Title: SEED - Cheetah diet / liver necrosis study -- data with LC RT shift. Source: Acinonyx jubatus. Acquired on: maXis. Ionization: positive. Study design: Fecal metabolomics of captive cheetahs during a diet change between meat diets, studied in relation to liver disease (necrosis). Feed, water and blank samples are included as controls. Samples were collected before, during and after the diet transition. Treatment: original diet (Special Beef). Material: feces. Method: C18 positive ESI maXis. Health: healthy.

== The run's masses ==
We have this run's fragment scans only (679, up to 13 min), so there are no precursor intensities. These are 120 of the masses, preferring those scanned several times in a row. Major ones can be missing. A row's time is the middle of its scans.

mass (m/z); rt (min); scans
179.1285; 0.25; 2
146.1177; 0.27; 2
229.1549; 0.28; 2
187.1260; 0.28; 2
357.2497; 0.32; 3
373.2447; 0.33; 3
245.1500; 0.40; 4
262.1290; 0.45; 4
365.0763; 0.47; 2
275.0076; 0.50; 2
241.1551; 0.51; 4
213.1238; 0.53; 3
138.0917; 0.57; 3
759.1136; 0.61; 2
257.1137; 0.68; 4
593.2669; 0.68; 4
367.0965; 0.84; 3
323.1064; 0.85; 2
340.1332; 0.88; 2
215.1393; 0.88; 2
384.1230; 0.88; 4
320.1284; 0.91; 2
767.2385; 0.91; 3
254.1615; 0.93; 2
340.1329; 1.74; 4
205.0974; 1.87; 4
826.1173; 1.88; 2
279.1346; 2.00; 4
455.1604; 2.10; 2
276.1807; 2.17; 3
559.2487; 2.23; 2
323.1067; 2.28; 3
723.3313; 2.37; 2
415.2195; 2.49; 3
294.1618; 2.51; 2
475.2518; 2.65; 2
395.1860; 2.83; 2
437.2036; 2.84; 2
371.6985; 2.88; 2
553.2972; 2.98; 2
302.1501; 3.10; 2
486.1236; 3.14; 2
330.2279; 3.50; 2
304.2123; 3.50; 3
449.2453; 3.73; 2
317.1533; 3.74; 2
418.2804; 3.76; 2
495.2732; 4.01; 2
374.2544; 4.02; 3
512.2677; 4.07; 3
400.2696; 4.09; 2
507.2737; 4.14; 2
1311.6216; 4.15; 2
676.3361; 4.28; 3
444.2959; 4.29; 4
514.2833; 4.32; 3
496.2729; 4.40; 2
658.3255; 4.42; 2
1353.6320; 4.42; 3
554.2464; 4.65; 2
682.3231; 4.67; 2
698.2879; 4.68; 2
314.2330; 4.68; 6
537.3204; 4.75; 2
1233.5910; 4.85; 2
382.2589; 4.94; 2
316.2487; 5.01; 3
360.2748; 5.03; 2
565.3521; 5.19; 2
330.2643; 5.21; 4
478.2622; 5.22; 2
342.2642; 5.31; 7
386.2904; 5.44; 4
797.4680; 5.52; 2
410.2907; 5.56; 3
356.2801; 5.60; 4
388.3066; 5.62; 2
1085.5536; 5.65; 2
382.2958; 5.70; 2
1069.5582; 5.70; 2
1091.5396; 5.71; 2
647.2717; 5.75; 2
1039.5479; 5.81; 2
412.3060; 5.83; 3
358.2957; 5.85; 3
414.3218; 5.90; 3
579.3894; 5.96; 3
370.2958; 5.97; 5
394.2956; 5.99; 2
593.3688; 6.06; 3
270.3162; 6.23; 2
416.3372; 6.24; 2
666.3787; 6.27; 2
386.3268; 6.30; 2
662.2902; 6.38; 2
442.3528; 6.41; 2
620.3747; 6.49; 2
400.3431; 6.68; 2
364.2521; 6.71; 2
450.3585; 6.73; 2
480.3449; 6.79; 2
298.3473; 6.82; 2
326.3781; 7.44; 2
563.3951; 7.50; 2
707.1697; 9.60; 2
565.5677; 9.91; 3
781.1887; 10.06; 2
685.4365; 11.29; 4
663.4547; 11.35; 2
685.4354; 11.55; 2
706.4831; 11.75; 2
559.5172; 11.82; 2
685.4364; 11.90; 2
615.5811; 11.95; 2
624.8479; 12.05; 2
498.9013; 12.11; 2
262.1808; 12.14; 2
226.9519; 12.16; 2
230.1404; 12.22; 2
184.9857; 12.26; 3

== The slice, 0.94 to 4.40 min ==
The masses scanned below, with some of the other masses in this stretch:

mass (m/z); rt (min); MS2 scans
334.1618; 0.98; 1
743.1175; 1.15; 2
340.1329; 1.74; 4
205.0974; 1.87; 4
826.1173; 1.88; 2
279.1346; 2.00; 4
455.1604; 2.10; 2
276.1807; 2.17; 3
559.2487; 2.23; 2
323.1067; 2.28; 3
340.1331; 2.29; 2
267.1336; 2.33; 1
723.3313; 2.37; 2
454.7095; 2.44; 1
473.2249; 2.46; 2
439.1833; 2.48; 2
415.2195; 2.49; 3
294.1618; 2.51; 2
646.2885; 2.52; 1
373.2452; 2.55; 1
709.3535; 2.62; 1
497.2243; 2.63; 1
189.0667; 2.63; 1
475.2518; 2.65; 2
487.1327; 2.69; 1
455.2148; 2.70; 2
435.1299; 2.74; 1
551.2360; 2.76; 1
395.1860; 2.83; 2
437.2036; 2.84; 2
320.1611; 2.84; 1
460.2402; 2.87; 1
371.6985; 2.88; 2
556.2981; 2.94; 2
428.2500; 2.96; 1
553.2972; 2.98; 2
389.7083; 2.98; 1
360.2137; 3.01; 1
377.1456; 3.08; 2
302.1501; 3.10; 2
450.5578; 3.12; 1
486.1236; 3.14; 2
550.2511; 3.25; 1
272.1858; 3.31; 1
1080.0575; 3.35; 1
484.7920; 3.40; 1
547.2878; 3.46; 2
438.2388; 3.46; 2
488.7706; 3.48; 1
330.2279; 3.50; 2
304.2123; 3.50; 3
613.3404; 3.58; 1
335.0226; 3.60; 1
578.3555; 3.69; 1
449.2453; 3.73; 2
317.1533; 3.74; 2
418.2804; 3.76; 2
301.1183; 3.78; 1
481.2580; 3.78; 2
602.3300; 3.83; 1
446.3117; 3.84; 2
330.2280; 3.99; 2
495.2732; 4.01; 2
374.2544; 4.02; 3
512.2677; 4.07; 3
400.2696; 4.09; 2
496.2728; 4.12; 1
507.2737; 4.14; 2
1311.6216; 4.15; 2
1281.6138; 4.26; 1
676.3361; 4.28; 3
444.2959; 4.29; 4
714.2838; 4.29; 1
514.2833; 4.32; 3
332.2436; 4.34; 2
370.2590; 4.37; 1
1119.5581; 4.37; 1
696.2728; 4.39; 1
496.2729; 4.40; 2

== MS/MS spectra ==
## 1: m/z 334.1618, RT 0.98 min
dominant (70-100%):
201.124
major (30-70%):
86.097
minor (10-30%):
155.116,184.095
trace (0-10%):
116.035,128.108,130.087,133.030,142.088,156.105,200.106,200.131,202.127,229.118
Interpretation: Likely formula C13H23N3O7 ([M+H]+, ion C13H24N3O7+). Confidence 0.95.
Peak assignments:
- m/z 86.097 C5H12N+
- m/z 116.035 C4H6NO3+
- m/z 128.108 C7H14NO+
- m/z 130.087 C6H12NO2+
- m/z 201.124 C9H17N2O3+ (loss of C4H7NO4)
- m/z 229.118 C10H17N2O4+ (loss of C3H7NO3)
Chance of each structure for C13H23N3O7 [M+H]+:
- Asp-Leu-Ser, CC(C)CC(NC(=O)C(N)CC(=O)O)C(=O)NC(CO)C(=O)O (0.09)
- Asp-Ile-Ser, CCC(C)C(NC(=O)C(N)CC(=O)O)C(=O)NC(CO)C(=O)O (0.07)
- Ile-Asp-Ser, CCC(C)C(N)C(=O)NC(CC(=O)O)C(=O)NC(CO)C(=O)O (0.04)
- none of these (0.80)

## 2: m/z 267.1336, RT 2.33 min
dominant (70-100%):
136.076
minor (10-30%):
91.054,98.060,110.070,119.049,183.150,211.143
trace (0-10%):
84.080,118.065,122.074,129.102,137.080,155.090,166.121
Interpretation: Likely formula C13H18N2O4 ([M+H]+, ion C13H19N2O4+). Confidence 0.93. Class: Carboxylic acids and derivatives.
Peak assignments:
- m/z 84.080 C5H10N+ (loss of C8H9NO4)
- m/z 91.054 C7H7+ (loss of C6H12N2O4)
- m/z 98.060 C5H8NO+ (loss of C8H11NO3)
- m/z 118.065 C8H8N+ (loss of C5H11NO4)
- m/z 119.049 C8H7O+ (loss of C5H12N2O3)
- m/z 129.102 C6H13N2O+ (loss of C7H6O3)
- m/z 136.076 C8H10NO+ (loss of C5H9NO3)
- m/z 183.150 C10H19N2O+ (loss of C3O3)
Chance of each structure for C13H18N2O4 [M+H]+:
- CCOC(=O)CNC(=O)C(N)Cc1ccc(O)cc1 (0.17)
- none of these (0.83)

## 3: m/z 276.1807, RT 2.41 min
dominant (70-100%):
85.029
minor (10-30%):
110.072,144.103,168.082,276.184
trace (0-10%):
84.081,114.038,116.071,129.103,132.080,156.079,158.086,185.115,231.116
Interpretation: acylcarnitine; CAR 6:0;O; C13H25NO5; [M+H]+. Only the carbons, unsaturation and extra oxygens of the chain are known.
Peak assignments:
- m/z 84.081 C5H10N+ (loss of C8H16O5)
- m/z 85.029 C4H5O2+ (loss of C9H21NO3)
- m/z 116.071 C5H10NO2+ (loss of C8H16O3)
- m/z 132.080 C9H10N+
- m/z 144.103 C7H14NO2+ (loss of C6H12O3)
- m/z 276.184 precursor

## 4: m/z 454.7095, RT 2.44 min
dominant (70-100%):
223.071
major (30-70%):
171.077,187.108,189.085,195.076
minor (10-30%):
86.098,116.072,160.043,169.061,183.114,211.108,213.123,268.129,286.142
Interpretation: Small ions: 169.061 C7H9N2O3+. No formula scored well. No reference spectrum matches.

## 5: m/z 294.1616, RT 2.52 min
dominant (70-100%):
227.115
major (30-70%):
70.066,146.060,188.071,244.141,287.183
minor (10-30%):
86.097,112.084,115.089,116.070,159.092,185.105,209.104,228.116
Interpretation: Small ions: 159.092 C10H11N2+, 86.097 C5H12N+, 70.066 C4H8N+. No formula scored well. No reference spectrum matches.

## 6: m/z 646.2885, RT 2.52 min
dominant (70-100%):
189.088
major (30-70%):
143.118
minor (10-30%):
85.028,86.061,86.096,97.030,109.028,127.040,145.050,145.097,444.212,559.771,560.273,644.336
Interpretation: Small ions: 145.097 C6H13N2O2+, 143.118 C7H15N2O+, 86.096 C5H12N+, 86.061 C4H8NO+, 85.028 C4H5O2+. No formula scored well. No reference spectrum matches.

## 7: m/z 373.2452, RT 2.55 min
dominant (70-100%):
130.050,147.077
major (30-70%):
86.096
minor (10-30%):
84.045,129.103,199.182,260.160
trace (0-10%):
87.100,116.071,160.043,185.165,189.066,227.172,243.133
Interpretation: Likely formula C17H32N4O5 ([M+H]+, ion C17H33N4O5+). Confidence 0.96. Class: Polypeptides.
Peak assignments:
- m/z 84.045 C4H6NO+
- m/z 86.096 C5H12N+
- m/z 116.071 C5H10NO2+
- m/z 129.103 C6H13N2O+
- m/z 130.050 C5H8NO3+
- m/z 147.077 C5H11N2O3+
- m/z 185.165 C10H21N2O+ (loss of C7H12N2O4)
- m/z 189.066 C10H9N2O2+
- m/z 260.160 C11H22N3O4+ (loss of C6H11NO)
Chance of each structure for C17H32N4O5 [M+H]+:
- Leu-Leu-Gln, CC(C)CC(N)C(=O)NC(CC(C)C)C(=O)NC(CCC(N)=O)C(=O)O (0.12)
- Ile-Ile-Gln, CCC(C)C(N)C(=O)NC(C(=O)NC(CCC(N)=O)C(=O)O)C(C)CC (0.09)
- Leu-Ile-Gln, CCC(C)C(NC(=O)C(N)CC(C)C)C(=O)NC(CCC(N)=O)C(=O)O (0.08)
- Ile-Leu-Gln, CCC(C)C(N)C(=O)NC(CC(C)C)C(=O)NC(CCC(N)=O)C(=O)O (0.07)
- none of these (0.64)

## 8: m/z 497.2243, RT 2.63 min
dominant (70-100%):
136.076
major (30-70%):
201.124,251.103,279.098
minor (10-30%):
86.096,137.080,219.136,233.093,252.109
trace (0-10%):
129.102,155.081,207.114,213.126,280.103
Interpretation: Likely formula C22H32N4O9 ([M+H]+, ion C22H33N4O9+). Confidence 0.94. Class: Polypeptides.
Peak assignments:
- m/z 86.096 C5H12N+
- m/z 129.102 C6H13N2O+
- m/z 136.076 C8H10NO+
- m/z 201.124 C9H17N2O3+
- m/z 207.114 C11H15N2O2+
- m/z 219.136 C12H17N3O+•
- m/z 233.093 C12H13N2O3+
- m/z 251.103 C12H15N2O4+
- m/z 279.098 C13H15N2O5+

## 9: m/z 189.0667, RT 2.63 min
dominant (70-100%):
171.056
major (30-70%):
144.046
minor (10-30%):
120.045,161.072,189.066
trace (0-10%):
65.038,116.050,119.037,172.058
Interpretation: Likely formula C10H8N2O2 ([M+H]+, ion C10H9N2O2+). Confidence 0.92.
Peak assignments:
- m/z 65.038 C5H5+ (loss of C5H4N2O2)
- m/z 116.050 C8H6N+ (loss of C2H3NO2)
- m/z 120.045 C7H6NO+ (loss of C3H3NO)
- m/z 161.072 C9H9N2O+ (loss of CO)
- m/z 171.056 C10H7N2O+ (loss of H2O)
- m/z 189.066 precursor

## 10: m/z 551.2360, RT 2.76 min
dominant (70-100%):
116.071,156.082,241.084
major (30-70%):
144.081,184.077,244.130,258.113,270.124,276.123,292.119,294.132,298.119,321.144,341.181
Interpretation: Small ions: 156.082 C11H10N+, 144.081 C10H10N+, 116.071 C5H10NO2+. No formula scored well. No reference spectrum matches.

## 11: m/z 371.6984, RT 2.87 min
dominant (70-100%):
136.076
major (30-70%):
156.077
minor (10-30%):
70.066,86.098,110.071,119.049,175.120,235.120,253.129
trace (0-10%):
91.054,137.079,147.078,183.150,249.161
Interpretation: Small ions: 136.076 C8H10NO+, 110.071 C5H8N3+, 91.054 C7H7+, 70.066 C4H8N+. No formula scored well. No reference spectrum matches.

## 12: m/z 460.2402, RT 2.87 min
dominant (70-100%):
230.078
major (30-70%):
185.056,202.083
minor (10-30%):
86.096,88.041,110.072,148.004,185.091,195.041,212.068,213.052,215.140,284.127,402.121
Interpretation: Likely formula C19H33N5O8 ([M+H]+, ion C19H34N5O8+). Confidence 0.94.
Peak assignments:
- m/z 86.096 C5H12N+
- m/z 110.072 C5H8N3+
- m/z 185.056 C7H9N2O4+
- m/z 185.091 C6H11N5O2+•
- m/z 195.041 C8H7N2O4+
- m/z 202.083 C7H12N3O4+
- m/z 212.068 C10H12O5+•
- m/z 213.052 C8H9N2O5+
- m/z 215.140 C10H19N2O3+
- m/z 230.078 C8H12N3O5+
- m/z 284.127 C14H20O6+•

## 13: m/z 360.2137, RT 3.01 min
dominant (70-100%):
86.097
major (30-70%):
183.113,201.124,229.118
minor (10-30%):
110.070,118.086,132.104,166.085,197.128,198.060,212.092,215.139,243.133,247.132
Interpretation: Likely formula C16H29N3O6 ([M+H]+, ion C16H30N3O6+). Confidence 0.93.
Peak assignments:
- m/z 86.097 C5H12N+
- m/z 118.086 C5H12NO2+
- m/z 183.113 C9H15N2O2+ (loss of C7H15NO4)
- m/z 197.128 C10H17N2O2+ (loss of C6H13NO4)
- m/z 201.124 C9H17N2O3+ (loss of C7H13NO3)
- m/z 212.092 C10H14NO4+ (loss of C6H16N2O2)
- m/z 215.139 C10H19N2O3+ (loss of C6H11NO3)
- m/z 229.118 C10H17N2O4+ (loss of C6H13NO2)
- m/z 243.133 C11H19N2O4+ (loss of C5H11NO2)
- m/z 247.132 C13H17N3O2+•

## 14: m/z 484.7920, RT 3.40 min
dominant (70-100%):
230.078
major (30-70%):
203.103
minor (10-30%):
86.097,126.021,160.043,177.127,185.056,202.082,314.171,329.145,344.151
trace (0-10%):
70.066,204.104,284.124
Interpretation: Small ions: 86.097 C5H12N+. No formula scored well. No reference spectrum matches.

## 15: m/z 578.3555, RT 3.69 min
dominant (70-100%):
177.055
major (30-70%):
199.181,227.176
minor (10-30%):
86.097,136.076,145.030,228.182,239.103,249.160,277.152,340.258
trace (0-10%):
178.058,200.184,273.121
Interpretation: Likely formula C29H47N5O7 ([M+H]+, ion C29H48N5O7+). Confidence 0.74.
Peak assignments:
- m/z 86.097 C5H12N+
- m/z 136.076 C8H10NO+
- m/z 145.030 C9H5O2+
- m/z 177.055 C10H9O3+
- m/z 199.181 C11H23N2O+
- m/z 227.176 C12H23N2O2+
- m/z 239.103 C11H15N2O4+
- m/z 249.160 C14H21N2O2+
- m/z 277.152 C10H21N4O5+
- m/z 340.258 C13H34N5O5+
Chance of each structure for C29H47N5O7 [M+H]+:
- CCC(C)C(N)C(=O)NC(CC(C)C)C(=O)NC(CC(C)C)C(=O)NC(Cc1ccc(O)cc1)C(=O)NCC(=O)O (in silico) (0.07)
- CCC(C)C(N)C(=O)NC(C(=O)NC(C(=O)NCC(=O)NC(Cc1ccc(O)cc1)C(=O)O)C(C)CC)C(C)CC (in silico) (0.05)
- none of these (0.88)

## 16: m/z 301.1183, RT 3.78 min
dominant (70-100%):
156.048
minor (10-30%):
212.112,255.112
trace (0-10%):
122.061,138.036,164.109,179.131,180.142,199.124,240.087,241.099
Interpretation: Mass differences fit CH2O2 to 255.112. Small ions: 122.061 C7H8NO+. No formula scored well. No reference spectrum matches.

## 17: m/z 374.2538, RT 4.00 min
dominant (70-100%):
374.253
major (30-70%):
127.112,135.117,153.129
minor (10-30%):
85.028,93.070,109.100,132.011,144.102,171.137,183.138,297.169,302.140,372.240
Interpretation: Level 3: CAR 12:1;O2 | C19H35NO6 | [M+H]+. Only the carbons, unsaturation and extra oxygens of the chain are known.
Peak assignments:
- m/z 85.028 C4H5O2+
- m/z 93.070 C7H9+
- m/z 127.112 C8H15O+
- m/z 135.117 C10H15+
- m/z 144.102 C7H14NO2+
- m/z 153.129 C10H17O+
- m/z 171.137 C10H19O2+
- m/z 183.138 C11H19O2+ (loss of C8H17NO4)
- m/z 297.169 C16H25O5+
- m/z 374.253 precursor

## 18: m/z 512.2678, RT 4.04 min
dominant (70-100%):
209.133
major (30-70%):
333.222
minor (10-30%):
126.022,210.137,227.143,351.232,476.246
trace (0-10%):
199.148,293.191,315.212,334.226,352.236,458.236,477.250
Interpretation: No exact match. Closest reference: Taurocholic acid, CC(CCC(=O)NCCS(=O)(=O)O)C1CCC2C3C(O)CC4CC(O)CCC4(C)C3CC(O)C12C ([M+H-H2O]+ 498.2884), shifted by +13.9793 (+O -H2). Ion formula C26H42NO7S+. Treat the relationship as a lead only.
Peak assignments:
- m/z 126.022 C2H8NO3S+
- m/z 199.148 C15H19+
- m/z 209.133 C16H17+
- m/z 227.143 C16H19O+
- m/z 333.222 C24H29O+
- m/z 351.232 C24H31O2+
- m/z 476.246 C26H38NO5S+ (loss of 2 H2O)

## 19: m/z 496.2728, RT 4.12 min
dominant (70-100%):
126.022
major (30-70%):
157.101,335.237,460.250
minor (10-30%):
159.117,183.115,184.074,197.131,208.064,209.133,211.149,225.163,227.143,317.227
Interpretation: Composition C26H42NO6S+; not identified further. Confidence 1.00.
Peak assignments:
- m/z 126.022 C2H8NO3S+
- m/z 157.101 C12H13+
- m/z 159.117 C12H15+
- m/z 208.064 C7H14NO4S+
- m/z 209.133 C16H17+
- m/z 211.149 C16H19+
- m/z 225.163 C17H21+
- m/z 227.143 C16H19O+
- m/z 317.227 C24H29+
- m/z 335.237 C24H31O+
- m/z 460.250 C26H38NO4S+ (loss of 2 H2O)

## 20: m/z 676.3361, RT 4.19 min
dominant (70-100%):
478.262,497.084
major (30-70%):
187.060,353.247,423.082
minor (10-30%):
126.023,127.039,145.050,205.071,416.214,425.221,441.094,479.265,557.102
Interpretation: Ion formula probably C32H54NO12S+. Confidence 0.55.
Peak assignments:
- m/z 126.023 C2H8NO3S+
- m/z 127.039 C6H7O3+
- m/z 145.050 C6H9O4+
- m/z 187.060 C8H11O5+
- m/z 205.071 C8H13O6+
- m/z 353.247 C24H33O2+
- m/z 416.214 C16H34NO11+
- m/z 423.082 C15H21NO11S+•
- m/z 425.221 C19H37O8S+
- m/z 441.094 C15H23NO12S+•

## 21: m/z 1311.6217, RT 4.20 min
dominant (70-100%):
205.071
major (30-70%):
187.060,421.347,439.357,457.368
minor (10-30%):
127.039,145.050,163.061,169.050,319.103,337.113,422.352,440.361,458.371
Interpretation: Composition C61H99O30+; not identified further. Confidence 0.98.
Peak assignments:
- m/z 127.039 C6H7O3+
- m/z 145.050 C6H9O4+
- m/z 163.061 C6H11O5+
- m/z 169.050 C8H9O4+
- m/z 187.060 C8H11O5+
- m/z 205.071 C8H13O6+
- m/z 319.103 C13H19O9+
- m/z 337.113 C13H21O10+
- m/z 421.347 C30H45O+
- m/z 439.357 C30H47O2+
- m/z 457.368 C30H49O3+

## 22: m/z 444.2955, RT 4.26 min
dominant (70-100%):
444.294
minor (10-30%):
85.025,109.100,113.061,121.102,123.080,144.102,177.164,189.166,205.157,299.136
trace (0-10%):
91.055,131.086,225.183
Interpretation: Ion formula probably C23H42NO7+. A better scan would help confirm this.

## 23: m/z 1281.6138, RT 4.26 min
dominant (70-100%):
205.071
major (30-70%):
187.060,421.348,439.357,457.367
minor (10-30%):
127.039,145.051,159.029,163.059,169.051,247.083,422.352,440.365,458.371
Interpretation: [M+H]+ of C60H96O29; a weak lead is CC(=O)OC1C(OC2C(O)C(C)(C)CC3C4=CCC5C6(C)CCC(OC7OC(C(=O)O)C(O)C(O)C7OC7OC(CO)C(O)C(O)C7OC7OC(CO)C(O)C(O)C7O)C(C)(CO)C6CCC5(C)C4(C)CCC32C)OCC(O)C1OC1OCC(O)C(O)C1O or something close to it. Confidence 0.52.
Peak assignments:
- m/z 127.039 C6H7O3+
- m/z 159.029 C6H7O5+
- m/z 187.060 C8H11O5+
- m/z 205.071 C8H13O6+
- m/z 247.083 C10H15O7+
- m/z 421.348 C30H45O+
- m/z 439.357 C30H47O2+
- m/z 440.365 C30H48O2+•
- m/z 457.367 C30H49O3+

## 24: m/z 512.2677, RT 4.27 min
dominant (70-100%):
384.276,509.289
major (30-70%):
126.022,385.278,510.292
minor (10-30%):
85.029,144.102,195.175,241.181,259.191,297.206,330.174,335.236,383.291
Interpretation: Ion formula probably C26H42NO7S+. Confidence 0.72.
Peak assignments:
- m/z 85.029 C4H5O2+
- m/z 126.022 C2H8NO3S+
- m/z 144.102 C7H14NO2+
- m/z 195.175 C13H23O+
- m/z 241.181 C14H25O3+
- m/z 259.191 C14H27O4+
- m/z 297.206 C17H29O4+
- m/z 330.174 C16H28NO4S+ (loss of C10H14O3)
- m/z 335.236 C24H31O+
- m/z 384.276 C21H38NO5+ (loss of C5H4O2S)

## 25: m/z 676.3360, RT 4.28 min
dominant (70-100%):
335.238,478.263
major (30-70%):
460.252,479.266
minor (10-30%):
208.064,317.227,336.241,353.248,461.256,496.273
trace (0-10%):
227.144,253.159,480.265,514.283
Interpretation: Likely formula C32H53NO12S ([M+H]+, ion C32H54NO12S+). Confidence 0.83.
Peak assignments:
- m/z 208.064 C7H14NO4S+
- m/z 227.144 C16H19O+
- m/z 253.159 C18H21O+
- m/z 317.227 C24H29+
- m/z 335.238 C24H31O+
- m/z 353.248 C24H33O2+
- m/z 478.263 C26H40NO5S+ (loss of C6H14O7)
- m/z 496.273 C26H42NO6S+ (loss of C6H12O6)
- m/z 514.283 C26H44NO7S+ (loss of C6H10O5)

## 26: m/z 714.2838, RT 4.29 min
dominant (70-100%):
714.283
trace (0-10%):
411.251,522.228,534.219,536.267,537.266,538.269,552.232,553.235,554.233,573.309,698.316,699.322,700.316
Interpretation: Mass differences fit C6H10O5 to 552.232, C6H12O6 to 534.219. No formula scored well. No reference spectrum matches.

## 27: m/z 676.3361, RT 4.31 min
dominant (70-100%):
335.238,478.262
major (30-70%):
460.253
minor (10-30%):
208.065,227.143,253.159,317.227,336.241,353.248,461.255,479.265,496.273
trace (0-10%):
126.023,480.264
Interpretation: Likely formula C32H53NO12S ([M+H]+, ion C32H54NO12S+). Confidence 0.83.
Peak assignments:
- m/z 126.023 C2H8NO3S+
- m/z 208.065 C7H14NO4S+
- m/z 227.143 C16H19O+
- m/z 253.159 C18H21O+
- m/z 317.227 C24H29+
- m/z 335.238 C24H31O+
- m/z 353.248 C24H33O2+
- m/z 496.273 C26H42NO6S+ (loss of C6H12O6)

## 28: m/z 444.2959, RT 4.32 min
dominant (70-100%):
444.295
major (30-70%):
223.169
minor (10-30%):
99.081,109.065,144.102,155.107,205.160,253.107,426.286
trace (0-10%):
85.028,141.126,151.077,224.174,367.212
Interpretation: Ion formula probably C23H42NO7+. Confidence 0.59.
Peak assignments:
- m/z 85.028 C4H5O2+
- m/z 99.081 C6H11O+
- m/z 109.065 C7H9O+
- m/z 144.102 C7H14NO2+
- m/z 151.077 C9H11O2+
- m/z 155.107 C9H15O2+
- m/z 205.160 C14H21O+
- m/z 223.169 C14H23O2+
- m/z 367.212 C20H31O6+
- m/z 426.286 C23H40NO6+ (loss of H2O)
- m/z 444.295 precursor

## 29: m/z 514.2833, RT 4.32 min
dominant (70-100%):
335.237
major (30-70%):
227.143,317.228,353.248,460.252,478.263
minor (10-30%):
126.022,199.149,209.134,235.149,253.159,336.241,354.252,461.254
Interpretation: Likely 7-oxo-taurodeoxycholate, CC(CCC(=O)NCCS(=O)(=O)O)C1CCC2C3C(=O)CC4CC(O)CCC4(C)C3CC(O)C12C (C26H43NO7S, [M+H]+). Confidence 0.70.
Peak assignments:
- m/z 126.022 C2H8NO3S+
- m/z 199.149 C15H19+
- m/z 209.134 C16H17+
- m/z 227.143 C16H19O+
- m/z 235.149 C18H19+
- m/z 253.159 C18H21O+
- m/z 317.228 C24H29+
- m/z 335.237 C24H31O+
- m/z 353.248 C24H33O2+
- m/z 460.252 C26H38NO4S+ (loss of 3 H2O)
- m/z 478.263 C26H40NO5S+ (loss of 2 H2O)
Chance of each structure for C26H43NO7S [M+H]+:
- 7-oxo-taurodeoxycholate, CC(CCC(=O)NCCS(=O)(=O)O)C1CCC2C3C(=O)CC4CC(O)CCC4(C)C3CC(O)C12C (0.70)
- none of these (0.30)

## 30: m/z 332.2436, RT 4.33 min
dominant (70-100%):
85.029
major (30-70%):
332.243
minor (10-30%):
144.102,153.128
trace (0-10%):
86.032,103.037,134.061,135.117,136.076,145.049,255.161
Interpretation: acylcarnitine; CAR 10:0;O; C17H33NO5; [M+H]+.
Peak assignments:
- m/z 85.029 C4H5O2+
- m/z 134.061 C8H8NO+
- m/z 135.117 C10H15+
- m/z 136.076 C8H10NO+
- m/z 144.102 C7H14NO2+ (loss of C10H20O3)
- m/z 153.128 C10H17O+ (loss of C7H17NO4)
- m/z 255.161 C14H23O4+
- m/z 332.243 precursor

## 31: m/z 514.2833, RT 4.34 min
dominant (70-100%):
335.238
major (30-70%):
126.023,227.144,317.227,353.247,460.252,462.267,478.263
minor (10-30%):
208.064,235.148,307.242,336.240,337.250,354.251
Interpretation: [M+H]+ of C26H43NO7S; best candidate, uncertain: 7-oxo-taurodeoxycholate, CC(CCC(=O)NCCS(=O)(=O)O)C1CCC2C3C(=O)CC4CC(O)CCC4(C)C3CC(O)C12C. Confidence 0.70. Class: Steroids and steroid derivatives.
Peak assignments:
- m/z 126.023 C2H8NO3S+
- m/z 208.064 C7H14NO4S+
- m/z 227.144 C16H19O+
- m/z 235.148 C18H19+
- m/z 307.242 C23H31+
- m/z 317.227 C24H29+
- m/z 335.238 C24H31O+
- m/z 353.247 C24H33O2+
- m/z 460.252 C26H38NO4S+ (loss of 3 H2O)
- m/z 478.263 C26H40NO5S+ (loss of 2 H2O)
Chance of each structure for C26H43NO7S [M+H]+:
- 7-oxo-taurodeoxycholate, CC(CCC(=O)NCCS(=O)(=O)O)C1CCC2C3C(=O)CC4CC(O)CCC4(C)C3CC(O)C12C (0.70)
- none of these (0.30)

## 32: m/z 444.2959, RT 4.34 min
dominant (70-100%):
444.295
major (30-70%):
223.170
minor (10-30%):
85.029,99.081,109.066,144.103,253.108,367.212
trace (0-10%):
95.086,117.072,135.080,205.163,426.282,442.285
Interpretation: Ion formula probably C23H42NO7+. Confidence 0.80.
Peak assignments:
- m/z 85.029 C4H5O2+
- m/z 95.086 C7H11+
- m/z 99.081 C6H11O+
- m/z 109.066 C7H9O+
- m/z 135.080 C9H11O+
- m/z 144.103 C7H14NO2+
- m/z 223.170 C14H23O2+
- m/z 367.212 C20H31O6+
- m/z 444.295 precursor

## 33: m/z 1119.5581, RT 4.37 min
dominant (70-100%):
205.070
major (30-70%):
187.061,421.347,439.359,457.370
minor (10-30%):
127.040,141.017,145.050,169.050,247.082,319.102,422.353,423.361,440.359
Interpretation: Likely formula C54H86O24 ([M+H]+, ion C54H87O24+). Confidence 0.89.
Peak assignments:
- m/z 145.050 C6H9O4+
- m/z 169.050 C8H9O4+
- m/z 187.061 C8H11O5+
- m/z 205.070 C8H13O6+
- m/z 247.082 C10H15O7+
- m/z 319.102 C13H19O9+
- m/z 421.347 C30H45O+
- m/z 439.359 C30H47O2+
- m/z 457.370 C30H49O3+

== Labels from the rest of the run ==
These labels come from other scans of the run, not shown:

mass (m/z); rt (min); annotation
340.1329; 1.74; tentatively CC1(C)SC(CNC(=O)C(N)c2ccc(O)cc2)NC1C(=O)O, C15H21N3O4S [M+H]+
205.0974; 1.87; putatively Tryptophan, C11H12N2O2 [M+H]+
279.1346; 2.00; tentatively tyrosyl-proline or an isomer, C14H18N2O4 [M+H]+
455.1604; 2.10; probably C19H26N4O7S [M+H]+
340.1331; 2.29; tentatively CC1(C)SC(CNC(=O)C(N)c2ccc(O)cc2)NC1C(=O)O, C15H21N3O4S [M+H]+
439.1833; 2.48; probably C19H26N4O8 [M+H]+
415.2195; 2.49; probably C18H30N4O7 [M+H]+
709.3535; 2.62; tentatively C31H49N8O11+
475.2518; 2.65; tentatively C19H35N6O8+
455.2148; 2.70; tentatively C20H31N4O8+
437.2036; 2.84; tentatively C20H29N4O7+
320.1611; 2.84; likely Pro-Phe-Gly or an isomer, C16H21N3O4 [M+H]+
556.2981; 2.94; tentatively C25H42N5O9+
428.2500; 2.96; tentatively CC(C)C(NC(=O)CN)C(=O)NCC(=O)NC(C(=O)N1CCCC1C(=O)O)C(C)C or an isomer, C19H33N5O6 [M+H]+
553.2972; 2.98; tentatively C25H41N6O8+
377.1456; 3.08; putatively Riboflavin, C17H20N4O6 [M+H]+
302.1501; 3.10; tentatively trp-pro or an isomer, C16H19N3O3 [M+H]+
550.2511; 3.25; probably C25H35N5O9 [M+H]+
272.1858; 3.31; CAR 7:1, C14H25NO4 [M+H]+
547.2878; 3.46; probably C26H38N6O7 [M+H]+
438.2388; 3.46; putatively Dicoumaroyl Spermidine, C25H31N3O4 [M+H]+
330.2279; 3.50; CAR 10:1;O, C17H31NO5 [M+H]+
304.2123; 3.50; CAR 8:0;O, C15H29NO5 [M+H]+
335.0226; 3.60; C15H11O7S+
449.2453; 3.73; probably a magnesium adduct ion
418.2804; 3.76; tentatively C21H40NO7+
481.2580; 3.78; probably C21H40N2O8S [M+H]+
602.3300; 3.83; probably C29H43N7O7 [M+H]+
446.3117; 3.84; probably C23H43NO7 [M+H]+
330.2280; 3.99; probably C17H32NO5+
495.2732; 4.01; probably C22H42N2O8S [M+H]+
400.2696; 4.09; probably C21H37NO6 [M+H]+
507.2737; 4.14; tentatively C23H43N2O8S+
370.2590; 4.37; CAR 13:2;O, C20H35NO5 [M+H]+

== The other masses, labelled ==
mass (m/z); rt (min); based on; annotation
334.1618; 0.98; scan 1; probably C13H23N3O7 [M+H]+
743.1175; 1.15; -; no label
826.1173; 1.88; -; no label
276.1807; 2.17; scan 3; CAR 6:0;O, C13H25NO5 [M+H]+
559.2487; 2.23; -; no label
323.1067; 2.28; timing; probably [M+H-NH3]+ of the molecule that gives 340.1331 (tentatively CC1(C)SC(CNC(=O)C(N)c2ccc(O)cc2)NC1C(=O)O)
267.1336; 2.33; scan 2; probably C13H18N2O4 [M+H]+
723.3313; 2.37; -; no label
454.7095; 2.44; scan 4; no label
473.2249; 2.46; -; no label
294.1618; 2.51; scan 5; no label
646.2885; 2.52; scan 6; no label
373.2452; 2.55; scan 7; probably C17H32N4O5 [M+H]+
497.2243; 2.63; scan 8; probably C22H32N4O9 [M+H]+
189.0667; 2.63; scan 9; probably C10H8N2O2 [M+H]+
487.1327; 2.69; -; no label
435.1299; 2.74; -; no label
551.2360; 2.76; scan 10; no label
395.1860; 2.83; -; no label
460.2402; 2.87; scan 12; probably C19H33N5O8 [M+H]+
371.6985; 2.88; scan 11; no label
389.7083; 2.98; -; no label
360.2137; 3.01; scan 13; probably C16H29N3O6 [M+H]+
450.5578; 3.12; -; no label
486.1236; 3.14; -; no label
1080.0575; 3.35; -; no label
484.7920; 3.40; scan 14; no label
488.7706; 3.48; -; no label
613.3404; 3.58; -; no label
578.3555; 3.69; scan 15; probably C29H47N5O7 [M+H]+
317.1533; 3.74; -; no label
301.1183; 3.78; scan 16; no label
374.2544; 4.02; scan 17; CAR 12:1;O2, C19H35NO6 [M+H]+
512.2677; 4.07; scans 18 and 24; C26H42NO7S+
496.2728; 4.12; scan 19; C26H42NO6S+
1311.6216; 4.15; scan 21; C61H99O30+
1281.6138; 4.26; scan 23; tentatively CC(=O)OC1C(OC2C(O)C(C)(C)CC3C4=CCC5C6(C)CCC(OC7OC(C(=O)O)C(O)C(O)C7OC7OC(CO)C(O)C(O)C7OC7OC(CO)C(O)C(O)C7O)C(C)(CO)C6CCC5(C)C4(C)CCC32C)OCC(O)C1OC1OCC(O)C(O)C1O or an isomer, C60H96O29 [M+H]+
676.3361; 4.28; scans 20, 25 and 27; probably C32H53NO12S [M+H]+
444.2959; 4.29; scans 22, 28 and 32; tentatively C23H42NO7+
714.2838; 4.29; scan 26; no label
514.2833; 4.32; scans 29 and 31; likely 7-oxo-taurodeoxycholate, C26H43NO7S [M+H]+
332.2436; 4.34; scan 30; CAR 10:0;O, C17H33NO5 [M+H]+
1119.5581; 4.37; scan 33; probably C54H86O24 [M+H]+
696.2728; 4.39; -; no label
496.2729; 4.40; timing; probably [M+H-H2O]+ of the molecule that gives 514.2833 (likely 7-oxo-taurodeoxycholate)

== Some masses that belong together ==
- At 2.29 min, 2 masses probably come from one molecule, tentatively CC1(C)SC(CNC(=O)C(N)c2ccc(O)cc2)NC1C(=O)O (C15H21N3O4S): 340.1331 [M+H]+ and 323.1067 [M+H-NH3]+.
- At 4.32 min, 2 masses probably come from one molecule, likely 7-oxo-taurodeoxycholate (C26H43NO7S): 514.2833 [M+H]+ and 496.2729 [M+H-H2O]+.